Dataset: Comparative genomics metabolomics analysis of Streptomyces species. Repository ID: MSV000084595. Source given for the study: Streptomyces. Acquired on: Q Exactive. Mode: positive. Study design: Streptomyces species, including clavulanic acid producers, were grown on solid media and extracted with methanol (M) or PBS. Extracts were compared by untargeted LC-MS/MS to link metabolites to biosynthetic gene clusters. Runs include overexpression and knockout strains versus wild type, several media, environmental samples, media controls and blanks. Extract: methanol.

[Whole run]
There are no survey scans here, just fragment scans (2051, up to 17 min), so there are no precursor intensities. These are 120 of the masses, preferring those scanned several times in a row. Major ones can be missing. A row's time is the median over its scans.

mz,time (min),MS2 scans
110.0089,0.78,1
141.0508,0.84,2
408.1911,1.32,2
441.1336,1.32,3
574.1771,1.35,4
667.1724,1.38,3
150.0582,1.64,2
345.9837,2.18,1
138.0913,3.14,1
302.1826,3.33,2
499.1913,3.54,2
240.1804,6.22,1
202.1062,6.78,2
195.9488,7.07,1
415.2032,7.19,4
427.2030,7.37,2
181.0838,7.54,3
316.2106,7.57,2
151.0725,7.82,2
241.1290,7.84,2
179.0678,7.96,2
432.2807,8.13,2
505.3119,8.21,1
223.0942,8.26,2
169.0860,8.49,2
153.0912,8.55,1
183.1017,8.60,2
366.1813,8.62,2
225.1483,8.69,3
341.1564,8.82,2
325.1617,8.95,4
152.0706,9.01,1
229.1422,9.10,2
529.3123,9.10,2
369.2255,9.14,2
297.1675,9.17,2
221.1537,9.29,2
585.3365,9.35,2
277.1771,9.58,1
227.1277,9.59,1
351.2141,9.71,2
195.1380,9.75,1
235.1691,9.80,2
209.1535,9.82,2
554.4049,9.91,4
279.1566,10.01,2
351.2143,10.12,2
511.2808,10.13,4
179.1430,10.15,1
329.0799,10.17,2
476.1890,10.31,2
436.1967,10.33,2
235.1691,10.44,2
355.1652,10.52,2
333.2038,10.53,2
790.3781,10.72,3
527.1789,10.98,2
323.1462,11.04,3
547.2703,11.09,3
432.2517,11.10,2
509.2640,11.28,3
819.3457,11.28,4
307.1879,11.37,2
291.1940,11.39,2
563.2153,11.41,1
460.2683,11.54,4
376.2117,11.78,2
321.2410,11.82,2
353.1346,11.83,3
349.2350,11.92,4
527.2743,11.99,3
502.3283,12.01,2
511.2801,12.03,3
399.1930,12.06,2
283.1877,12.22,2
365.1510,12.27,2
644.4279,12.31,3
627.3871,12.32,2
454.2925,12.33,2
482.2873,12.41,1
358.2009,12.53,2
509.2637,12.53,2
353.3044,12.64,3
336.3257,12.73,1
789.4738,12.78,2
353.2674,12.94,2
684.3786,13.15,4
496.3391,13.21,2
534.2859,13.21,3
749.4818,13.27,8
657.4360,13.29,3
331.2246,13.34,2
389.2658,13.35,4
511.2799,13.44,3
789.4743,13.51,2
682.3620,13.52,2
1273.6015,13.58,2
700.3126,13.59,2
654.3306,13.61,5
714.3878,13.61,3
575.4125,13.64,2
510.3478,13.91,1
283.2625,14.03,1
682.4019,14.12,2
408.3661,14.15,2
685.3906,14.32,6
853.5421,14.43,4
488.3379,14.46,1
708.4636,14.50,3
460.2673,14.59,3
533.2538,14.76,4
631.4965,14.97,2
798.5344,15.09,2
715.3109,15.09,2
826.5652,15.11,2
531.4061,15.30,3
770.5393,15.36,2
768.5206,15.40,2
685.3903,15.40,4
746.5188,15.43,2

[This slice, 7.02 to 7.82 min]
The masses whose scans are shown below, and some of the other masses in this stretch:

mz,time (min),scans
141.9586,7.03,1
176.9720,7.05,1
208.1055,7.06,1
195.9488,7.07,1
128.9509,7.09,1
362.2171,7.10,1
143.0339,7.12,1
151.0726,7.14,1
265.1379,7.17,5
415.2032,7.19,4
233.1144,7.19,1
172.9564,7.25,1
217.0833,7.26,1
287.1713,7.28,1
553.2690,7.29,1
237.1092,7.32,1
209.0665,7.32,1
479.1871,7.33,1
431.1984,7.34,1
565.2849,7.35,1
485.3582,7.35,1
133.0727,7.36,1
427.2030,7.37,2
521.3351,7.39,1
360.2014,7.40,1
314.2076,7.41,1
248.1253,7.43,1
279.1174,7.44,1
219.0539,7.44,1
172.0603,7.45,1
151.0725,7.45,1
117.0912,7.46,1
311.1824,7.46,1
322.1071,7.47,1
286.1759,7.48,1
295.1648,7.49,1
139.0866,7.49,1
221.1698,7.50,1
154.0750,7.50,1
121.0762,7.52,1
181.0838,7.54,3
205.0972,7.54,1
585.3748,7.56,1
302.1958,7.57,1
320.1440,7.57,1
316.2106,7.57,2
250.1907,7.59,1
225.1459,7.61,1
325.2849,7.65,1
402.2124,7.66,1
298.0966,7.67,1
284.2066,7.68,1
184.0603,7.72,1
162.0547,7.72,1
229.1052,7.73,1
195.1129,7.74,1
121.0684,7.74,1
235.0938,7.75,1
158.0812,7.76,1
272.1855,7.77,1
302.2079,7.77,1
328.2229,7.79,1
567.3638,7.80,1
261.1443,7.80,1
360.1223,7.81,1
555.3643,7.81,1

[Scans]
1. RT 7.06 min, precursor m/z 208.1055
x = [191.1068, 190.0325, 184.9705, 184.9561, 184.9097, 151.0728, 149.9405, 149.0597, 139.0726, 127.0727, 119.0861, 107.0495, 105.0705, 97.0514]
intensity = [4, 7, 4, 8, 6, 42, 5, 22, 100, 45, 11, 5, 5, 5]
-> Unknown.

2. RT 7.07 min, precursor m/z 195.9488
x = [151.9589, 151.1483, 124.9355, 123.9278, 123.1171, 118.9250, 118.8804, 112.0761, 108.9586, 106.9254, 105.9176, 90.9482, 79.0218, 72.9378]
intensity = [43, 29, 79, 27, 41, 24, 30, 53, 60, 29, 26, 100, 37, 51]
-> Likely inorganic or metal-containing ion.

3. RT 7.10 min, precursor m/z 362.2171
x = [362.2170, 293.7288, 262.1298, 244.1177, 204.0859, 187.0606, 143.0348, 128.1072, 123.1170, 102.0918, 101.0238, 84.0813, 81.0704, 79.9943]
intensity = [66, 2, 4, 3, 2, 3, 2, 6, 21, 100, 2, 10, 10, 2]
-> Formula candidates: C17H32NO7+, score 0.89. If C17H32NO7+: fragment formulas: 262.1298 C11H20NO6+, 123.1170 C9H15+, 81.0704 C6H9+.

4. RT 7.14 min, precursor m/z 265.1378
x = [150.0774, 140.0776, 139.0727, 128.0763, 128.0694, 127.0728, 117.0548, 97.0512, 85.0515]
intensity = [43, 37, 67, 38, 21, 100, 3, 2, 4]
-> Likely formula C7H12N12 ([M+H]+, ion C7H13N12+).
Structure candidates for C7H12N12 [M+H]+, most likely first: Nc1nc(N)nc(NCNc2nc(N)nc(N)n2)n1, p=61%; none of these, p=39%

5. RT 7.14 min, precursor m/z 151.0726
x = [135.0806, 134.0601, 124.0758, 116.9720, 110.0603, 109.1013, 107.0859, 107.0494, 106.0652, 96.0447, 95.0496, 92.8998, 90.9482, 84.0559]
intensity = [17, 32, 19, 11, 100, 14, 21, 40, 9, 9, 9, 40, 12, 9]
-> Fragments with one fitting formula: 110.0603 C6H8NO+, 107.0494 C7H7O+, 106.0652 C7H8N+, 96.0447 C5H6NO+, 95.0496 C6H7O+, 84.0559 C3H6N3+.

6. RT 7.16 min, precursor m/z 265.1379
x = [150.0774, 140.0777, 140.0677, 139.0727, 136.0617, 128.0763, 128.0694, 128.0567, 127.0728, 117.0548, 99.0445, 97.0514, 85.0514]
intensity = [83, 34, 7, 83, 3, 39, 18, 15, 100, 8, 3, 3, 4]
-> Likely formula C7H12N12 ([M+H]+, ion C7H13N12+).
Structure candidates for C7H12N12 [M+H]+, most likely first: Nc1nc(N)nc(NCNc2nc(N)nc(N)n2)n1, p=61%; none of these, p=39%

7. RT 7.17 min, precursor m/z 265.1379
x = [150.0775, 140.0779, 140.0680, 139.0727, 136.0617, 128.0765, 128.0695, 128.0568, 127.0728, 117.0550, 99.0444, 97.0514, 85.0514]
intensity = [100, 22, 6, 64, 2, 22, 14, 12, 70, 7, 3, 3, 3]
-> Likely formula C7H12N12 ([M+H]+, ion C7H13N12+).
Structure candidates for C7H12N12 [M+H]+, most likely first: Nc1nc(N)nc(NCNc2nc(N)nc(N)n2)n1, p=61%; none of these, p=39%

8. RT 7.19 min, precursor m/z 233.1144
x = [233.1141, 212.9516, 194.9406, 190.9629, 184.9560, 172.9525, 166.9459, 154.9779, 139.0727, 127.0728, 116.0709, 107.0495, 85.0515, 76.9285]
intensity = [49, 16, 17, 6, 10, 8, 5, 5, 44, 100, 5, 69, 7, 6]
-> Fragments with one fitting formula: 116.0709 C5H10NO2+, 107.0495 C7H7O+.

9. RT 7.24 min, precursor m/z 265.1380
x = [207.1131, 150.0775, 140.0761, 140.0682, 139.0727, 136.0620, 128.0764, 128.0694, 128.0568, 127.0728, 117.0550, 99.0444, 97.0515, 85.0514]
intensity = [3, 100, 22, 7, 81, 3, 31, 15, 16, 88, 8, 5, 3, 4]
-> Likely formula C7H12N12 ([M+H]+, ion C7H13N12+).
Structure candidates for C7H12N12 [M+H]+, most likely first: Nc1nc(N)nc(NCNc2nc(N)nc(N)n2)n1, p=61%; none of these, p=39%

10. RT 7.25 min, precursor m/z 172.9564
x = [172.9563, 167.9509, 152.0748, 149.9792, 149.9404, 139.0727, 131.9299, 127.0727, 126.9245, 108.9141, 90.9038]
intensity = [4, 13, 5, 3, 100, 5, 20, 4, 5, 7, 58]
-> Likely inorganic or metal-containing ion.

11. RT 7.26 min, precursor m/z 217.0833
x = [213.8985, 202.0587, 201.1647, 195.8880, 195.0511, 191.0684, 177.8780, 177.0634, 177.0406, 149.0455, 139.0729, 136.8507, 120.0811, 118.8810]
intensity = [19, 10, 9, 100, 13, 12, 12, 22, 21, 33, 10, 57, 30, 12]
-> Unassigned.

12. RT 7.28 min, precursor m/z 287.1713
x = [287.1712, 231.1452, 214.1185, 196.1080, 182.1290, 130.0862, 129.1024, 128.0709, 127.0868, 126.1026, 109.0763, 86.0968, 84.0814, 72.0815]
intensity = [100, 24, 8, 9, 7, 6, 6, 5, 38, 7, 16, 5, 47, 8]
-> Likely formula C12H22N4O4 ([M+H]+, ion C12H23N4O4+). Likely class: Carboxylic acids and derivatives.
Peak formulas, by exact mass: 287.1712 precursor; 231.1452 C9H19N4O3+; 214.1185 C9H16N3O3+; 196.1080 C9H14N3O2+; 182.1290 C9H16N3O+; 130.0862 C6H12NO2+; 129.1024 C6H13N2O+; 128.0709 C6H10NO2+; 127.0868 C6H11N2O+; 126.1026 C6H12N3+; 109.0763 C6H9N2+; 86.0968 C5H12N+; 84.0814 C5H10N+; 72.0815 C4H10N+

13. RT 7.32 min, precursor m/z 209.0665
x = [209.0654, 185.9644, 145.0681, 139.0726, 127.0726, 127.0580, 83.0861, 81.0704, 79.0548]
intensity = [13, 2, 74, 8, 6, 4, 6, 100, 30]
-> Likely formula C8H16O2S2 ([M+H]+, ion C8H17O2S2+).
Peak formulas, by exact mass: 209.0654 precursor; 145.0681 C7H13OS+; 83.0861 C6H11+; 81.0704 C6H9+; 79.0548 C6H7+

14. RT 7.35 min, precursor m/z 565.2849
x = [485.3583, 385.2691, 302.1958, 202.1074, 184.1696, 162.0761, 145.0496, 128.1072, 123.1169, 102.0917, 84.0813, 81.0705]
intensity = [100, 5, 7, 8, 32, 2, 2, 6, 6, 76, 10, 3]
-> Fragments with one fitting formula: 128.1072 C7H14NO+, 123.1169 C9H15+, 102.0917 C5H12NO+, 84.0813 C5H10N+.

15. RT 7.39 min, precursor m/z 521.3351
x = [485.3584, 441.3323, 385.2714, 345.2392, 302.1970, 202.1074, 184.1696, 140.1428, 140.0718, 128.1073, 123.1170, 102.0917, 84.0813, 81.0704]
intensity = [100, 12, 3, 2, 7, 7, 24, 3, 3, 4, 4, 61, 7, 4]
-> Fragments with one fitting formula: 102.0917 C5H12NO+, 84.0813 C5H10N+.

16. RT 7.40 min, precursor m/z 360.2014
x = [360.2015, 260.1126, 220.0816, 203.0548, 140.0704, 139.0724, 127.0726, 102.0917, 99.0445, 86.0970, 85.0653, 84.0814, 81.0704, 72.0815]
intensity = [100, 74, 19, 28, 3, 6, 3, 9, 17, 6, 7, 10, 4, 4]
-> Tentative composition C17H30NO7+. This spectrum alone may not be enough to confirm it.
Peak formulas, by exact mass: 360.2015 precursor; 260.1126 C11H18NO6+; 220.0816 C8H14NO6+; 203.0548 C8H11O6+; 140.0704 C7H10NO2+; 102.0917 C5H12NO+; 99.0445 C5H7O2+; 86.0970 C5H12N+; 85.0653 C5H9O+; 84.0814 C5H10N+; 81.0704 C6H9+; 72.0815 C4H10N+

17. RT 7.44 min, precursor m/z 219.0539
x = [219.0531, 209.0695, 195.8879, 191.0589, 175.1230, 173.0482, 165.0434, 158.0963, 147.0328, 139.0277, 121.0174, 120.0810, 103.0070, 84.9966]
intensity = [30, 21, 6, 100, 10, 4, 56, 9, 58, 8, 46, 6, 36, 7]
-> Likely calcium adduct ion: CaC7H15O5+.

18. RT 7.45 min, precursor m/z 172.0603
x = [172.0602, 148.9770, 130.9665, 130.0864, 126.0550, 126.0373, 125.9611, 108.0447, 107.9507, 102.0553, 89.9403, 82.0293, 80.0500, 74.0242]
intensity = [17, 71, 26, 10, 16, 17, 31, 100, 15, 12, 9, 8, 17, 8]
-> Likely formula C7H9NO4 ([M+H]+, ion C7H10NO4+). Much of the strong signal is not assigned to this ion.

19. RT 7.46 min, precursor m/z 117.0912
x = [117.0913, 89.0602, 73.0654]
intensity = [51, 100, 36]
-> [M+H-H2O]+ of C6H14O3, probably 2-(2-Ethoxyethoxy)ethanol, CCOCCOCCO. Likely class: Organooxygen compounds.
Peak formulas, by exact mass: 117.0913 precursor; 89.0602 C4H9O2+; 73.0654 C4H9O+
Structure candidates for C6H14O3 [M+H-H2O]+, most likely first: 2-(2-Ethoxyethoxy)ethanol, CCOCCOCCO, p=75%; none of these, p=25%

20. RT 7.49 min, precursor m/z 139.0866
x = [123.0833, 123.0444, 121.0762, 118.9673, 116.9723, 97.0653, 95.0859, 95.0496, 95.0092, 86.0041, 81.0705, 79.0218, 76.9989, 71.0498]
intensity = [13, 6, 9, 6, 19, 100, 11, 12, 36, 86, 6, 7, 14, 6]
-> Tentative composition C7H11N2O+. Much of the strong signal is not assigned to this ion.

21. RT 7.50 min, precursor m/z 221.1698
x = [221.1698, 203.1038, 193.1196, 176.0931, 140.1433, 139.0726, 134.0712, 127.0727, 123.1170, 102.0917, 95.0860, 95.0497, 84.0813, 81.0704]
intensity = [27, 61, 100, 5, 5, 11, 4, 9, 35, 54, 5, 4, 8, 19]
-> Fragments with one fitting formula: 102.0917 C5H12NO+.

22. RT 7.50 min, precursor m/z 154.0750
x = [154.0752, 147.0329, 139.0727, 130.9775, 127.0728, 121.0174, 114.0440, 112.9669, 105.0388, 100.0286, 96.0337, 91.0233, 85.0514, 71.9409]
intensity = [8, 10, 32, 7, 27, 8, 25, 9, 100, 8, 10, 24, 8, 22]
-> Not annotated.

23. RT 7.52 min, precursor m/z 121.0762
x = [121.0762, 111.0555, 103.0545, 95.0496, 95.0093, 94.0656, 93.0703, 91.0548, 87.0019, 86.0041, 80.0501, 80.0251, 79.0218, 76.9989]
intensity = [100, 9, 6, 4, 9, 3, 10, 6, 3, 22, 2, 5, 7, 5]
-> Precursor loses HCN to 94.0656. Fragments with one fitting formula: 94.0656 C6H8N+, 93.0703 C7H9+, 91.0548 C7H7+, 80.0501 C5H6N+. Often a marker: 91.0548 (benzyl or tropylium); isomers are possible.

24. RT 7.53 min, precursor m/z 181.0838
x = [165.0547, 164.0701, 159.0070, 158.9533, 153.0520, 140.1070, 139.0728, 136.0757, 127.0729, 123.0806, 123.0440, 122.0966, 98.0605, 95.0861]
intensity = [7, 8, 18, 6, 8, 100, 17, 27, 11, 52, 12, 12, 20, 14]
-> Tentative composition C8H14NaO3+. This spectrum alone may not be enough to confirm it. Much of the strong signal is not assigned to this ion.

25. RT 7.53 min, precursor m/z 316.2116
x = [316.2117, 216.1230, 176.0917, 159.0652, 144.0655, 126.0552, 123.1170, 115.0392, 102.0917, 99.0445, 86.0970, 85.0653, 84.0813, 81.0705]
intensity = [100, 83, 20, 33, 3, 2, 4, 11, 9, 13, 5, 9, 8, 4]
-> Tentatively COC(=O)CCC(=O)OCCN1C(C)(C)CC(O)CC1(C)C (C16H29NO5, [M+H]+).
Peak formulas, by exact mass: 316.2117 precursor; 216.1230 C10H18NO4+; 176.0917 C7H14NO4+; 159.0652 C7H11O4+; 123.1170 C9H15+; 115.0392 C5H7O3+; 102.0917 C5H12NO+; 99.0445 C5H7O2+; 86.0970 C5H12N+; 85.0653 C5H9O+; 84.0813 C5H10N+; 81.0705 C6H9+
Structure candidates for C16H29NO5 [M+H]+, most likely first: COC(=O)CCC(=O)OCCN1C(C)(C)CC(O)CC1(C)C, p=66%; C=C(CC(=O)OC)OOCCN1C(C)(C)CC(O)CC1(C)C, p=6%; COC(=O)CCC(=O)OCCN1C(C)(C)CCC(O)C1(C)C, p=3%; none of these, p=25%

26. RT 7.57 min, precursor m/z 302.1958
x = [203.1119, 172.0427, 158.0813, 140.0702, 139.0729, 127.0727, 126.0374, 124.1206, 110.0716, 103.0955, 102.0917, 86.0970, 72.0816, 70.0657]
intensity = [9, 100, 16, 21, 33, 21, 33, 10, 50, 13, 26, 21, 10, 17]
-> Tentative composition C15H28NO5+. A better scan would help confirm this. Much of the strong signal is not assigned to this ion.

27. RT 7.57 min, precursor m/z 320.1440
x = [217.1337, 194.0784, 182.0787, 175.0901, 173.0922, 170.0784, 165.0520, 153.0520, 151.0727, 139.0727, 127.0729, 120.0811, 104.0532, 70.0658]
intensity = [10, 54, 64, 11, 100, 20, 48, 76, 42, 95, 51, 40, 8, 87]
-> Fragments with one fitting formula: 173.0922 C7H13N2O3+, 120.0811 C8H10N+, 70.0658 C4H8N+. Often a marker: 120.0811 (phenylalanine immonium), 70.0658 (proline immonium); isomers are possible.

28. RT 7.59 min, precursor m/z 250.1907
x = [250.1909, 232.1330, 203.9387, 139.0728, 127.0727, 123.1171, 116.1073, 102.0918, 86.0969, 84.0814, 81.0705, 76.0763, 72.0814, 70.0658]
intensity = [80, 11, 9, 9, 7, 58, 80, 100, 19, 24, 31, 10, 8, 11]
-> Fragments with one fitting formula: 123.1171 C9H15+, 116.1073 C6H14NO+, 102.0918 C5H12NO+, 86.0969 C5H12N+, 84.0814 C5H10N+, 81.0705 C6H9+, 76.0763 C3H10NO+, 72.0814 C4H10N+, 70.0658 C4H8N+. Often a marker: 86.0969 (leucine or isoleucine immonium), 84.0814 (lysine or pipecolate immonium); isomers are possible. Formula candidates: C14H24N3O+, score 0.33.

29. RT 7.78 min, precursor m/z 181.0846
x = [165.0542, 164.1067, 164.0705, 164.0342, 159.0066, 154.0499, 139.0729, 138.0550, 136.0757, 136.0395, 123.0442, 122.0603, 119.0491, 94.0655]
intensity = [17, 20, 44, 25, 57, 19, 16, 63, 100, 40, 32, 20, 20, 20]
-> Fragments with one fitting formula: 138.0550 C7H8NO2+, 136.0757 C8H10NO+, 123.0442 C7H7O2+, 122.0603 C7H8NO+. Often a marker: 136.0757 (tyrosine immonium); isomers are possible.

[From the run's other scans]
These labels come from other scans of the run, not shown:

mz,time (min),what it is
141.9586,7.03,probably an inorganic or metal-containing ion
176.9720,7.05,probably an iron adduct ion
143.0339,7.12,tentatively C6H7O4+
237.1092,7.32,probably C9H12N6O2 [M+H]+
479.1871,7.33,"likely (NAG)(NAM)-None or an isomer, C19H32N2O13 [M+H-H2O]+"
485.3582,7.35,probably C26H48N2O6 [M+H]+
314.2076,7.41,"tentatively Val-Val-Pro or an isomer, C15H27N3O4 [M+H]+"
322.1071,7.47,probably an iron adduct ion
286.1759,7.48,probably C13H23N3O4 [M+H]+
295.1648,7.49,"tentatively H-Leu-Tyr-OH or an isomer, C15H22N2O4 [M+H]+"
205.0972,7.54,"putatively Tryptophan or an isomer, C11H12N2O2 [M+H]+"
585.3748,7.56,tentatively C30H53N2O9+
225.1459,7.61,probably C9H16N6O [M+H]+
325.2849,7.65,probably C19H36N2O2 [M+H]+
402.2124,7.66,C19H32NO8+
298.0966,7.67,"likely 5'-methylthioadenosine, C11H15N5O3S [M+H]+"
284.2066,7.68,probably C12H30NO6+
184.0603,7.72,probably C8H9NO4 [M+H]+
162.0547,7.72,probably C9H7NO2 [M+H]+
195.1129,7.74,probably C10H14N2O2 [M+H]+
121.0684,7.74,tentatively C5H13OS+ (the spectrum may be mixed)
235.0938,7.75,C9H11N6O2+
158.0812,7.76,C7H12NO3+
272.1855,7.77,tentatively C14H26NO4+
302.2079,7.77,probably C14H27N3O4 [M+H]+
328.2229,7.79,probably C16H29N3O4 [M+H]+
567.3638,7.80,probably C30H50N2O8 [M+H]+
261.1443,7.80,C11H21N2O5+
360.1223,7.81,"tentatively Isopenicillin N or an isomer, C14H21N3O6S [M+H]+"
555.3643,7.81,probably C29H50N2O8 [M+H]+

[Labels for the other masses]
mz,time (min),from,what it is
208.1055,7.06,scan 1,not assigned
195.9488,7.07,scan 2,probably an inorganic or metal-containing ion
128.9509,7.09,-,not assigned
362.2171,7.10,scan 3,not assigned
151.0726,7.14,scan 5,not assigned
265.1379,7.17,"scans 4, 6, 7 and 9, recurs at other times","probably C7H12N12 [M+H]+ (perhaps background, or a peak's tail)"
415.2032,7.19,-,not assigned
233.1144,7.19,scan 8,not assigned
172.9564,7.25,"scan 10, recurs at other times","probably an inorganic or metal-containing ion (perhaps background, or a peak's tail)"
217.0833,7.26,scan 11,not assigned
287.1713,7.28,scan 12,probably C12H22N4O4 [M+H]+
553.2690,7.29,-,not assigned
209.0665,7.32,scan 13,probably C8H16O2S2 [M+H]+
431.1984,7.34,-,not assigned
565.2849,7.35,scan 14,not assigned
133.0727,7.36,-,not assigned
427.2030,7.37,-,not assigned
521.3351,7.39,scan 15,not assigned
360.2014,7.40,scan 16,tentatively C17H30NO7+
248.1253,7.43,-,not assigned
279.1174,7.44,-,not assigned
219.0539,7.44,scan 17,probably a calcium adduct ion
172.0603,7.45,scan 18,probably C7H9NO4 [M+H]+ (the spectrum may be mixed)
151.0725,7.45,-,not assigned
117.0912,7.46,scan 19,"likely 2-(2-Ethoxyethoxy)ethanol, C6H14O3 [M+H-H2O]+, usually a lab contaminant"
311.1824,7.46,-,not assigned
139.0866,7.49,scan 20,tentatively C7H11N2O+ (the spectrum may be mixed)
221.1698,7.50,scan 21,not assigned
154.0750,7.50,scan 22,not assigned
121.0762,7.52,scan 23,not assigned
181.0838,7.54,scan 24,tentatively C8H14NaO3+ (the spectrum may be mixed)
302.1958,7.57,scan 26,tentatively C15H28NO5+ (the spectrum may be mixed)
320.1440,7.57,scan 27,not assigned
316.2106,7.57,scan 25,"tentatively COC(=O)CCC(=O)OCCN1C(C)(C)CC(O)CC1(C)C, C16H29NO5 [M+H]+, usually a lab contaminant"
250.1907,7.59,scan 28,not assigned
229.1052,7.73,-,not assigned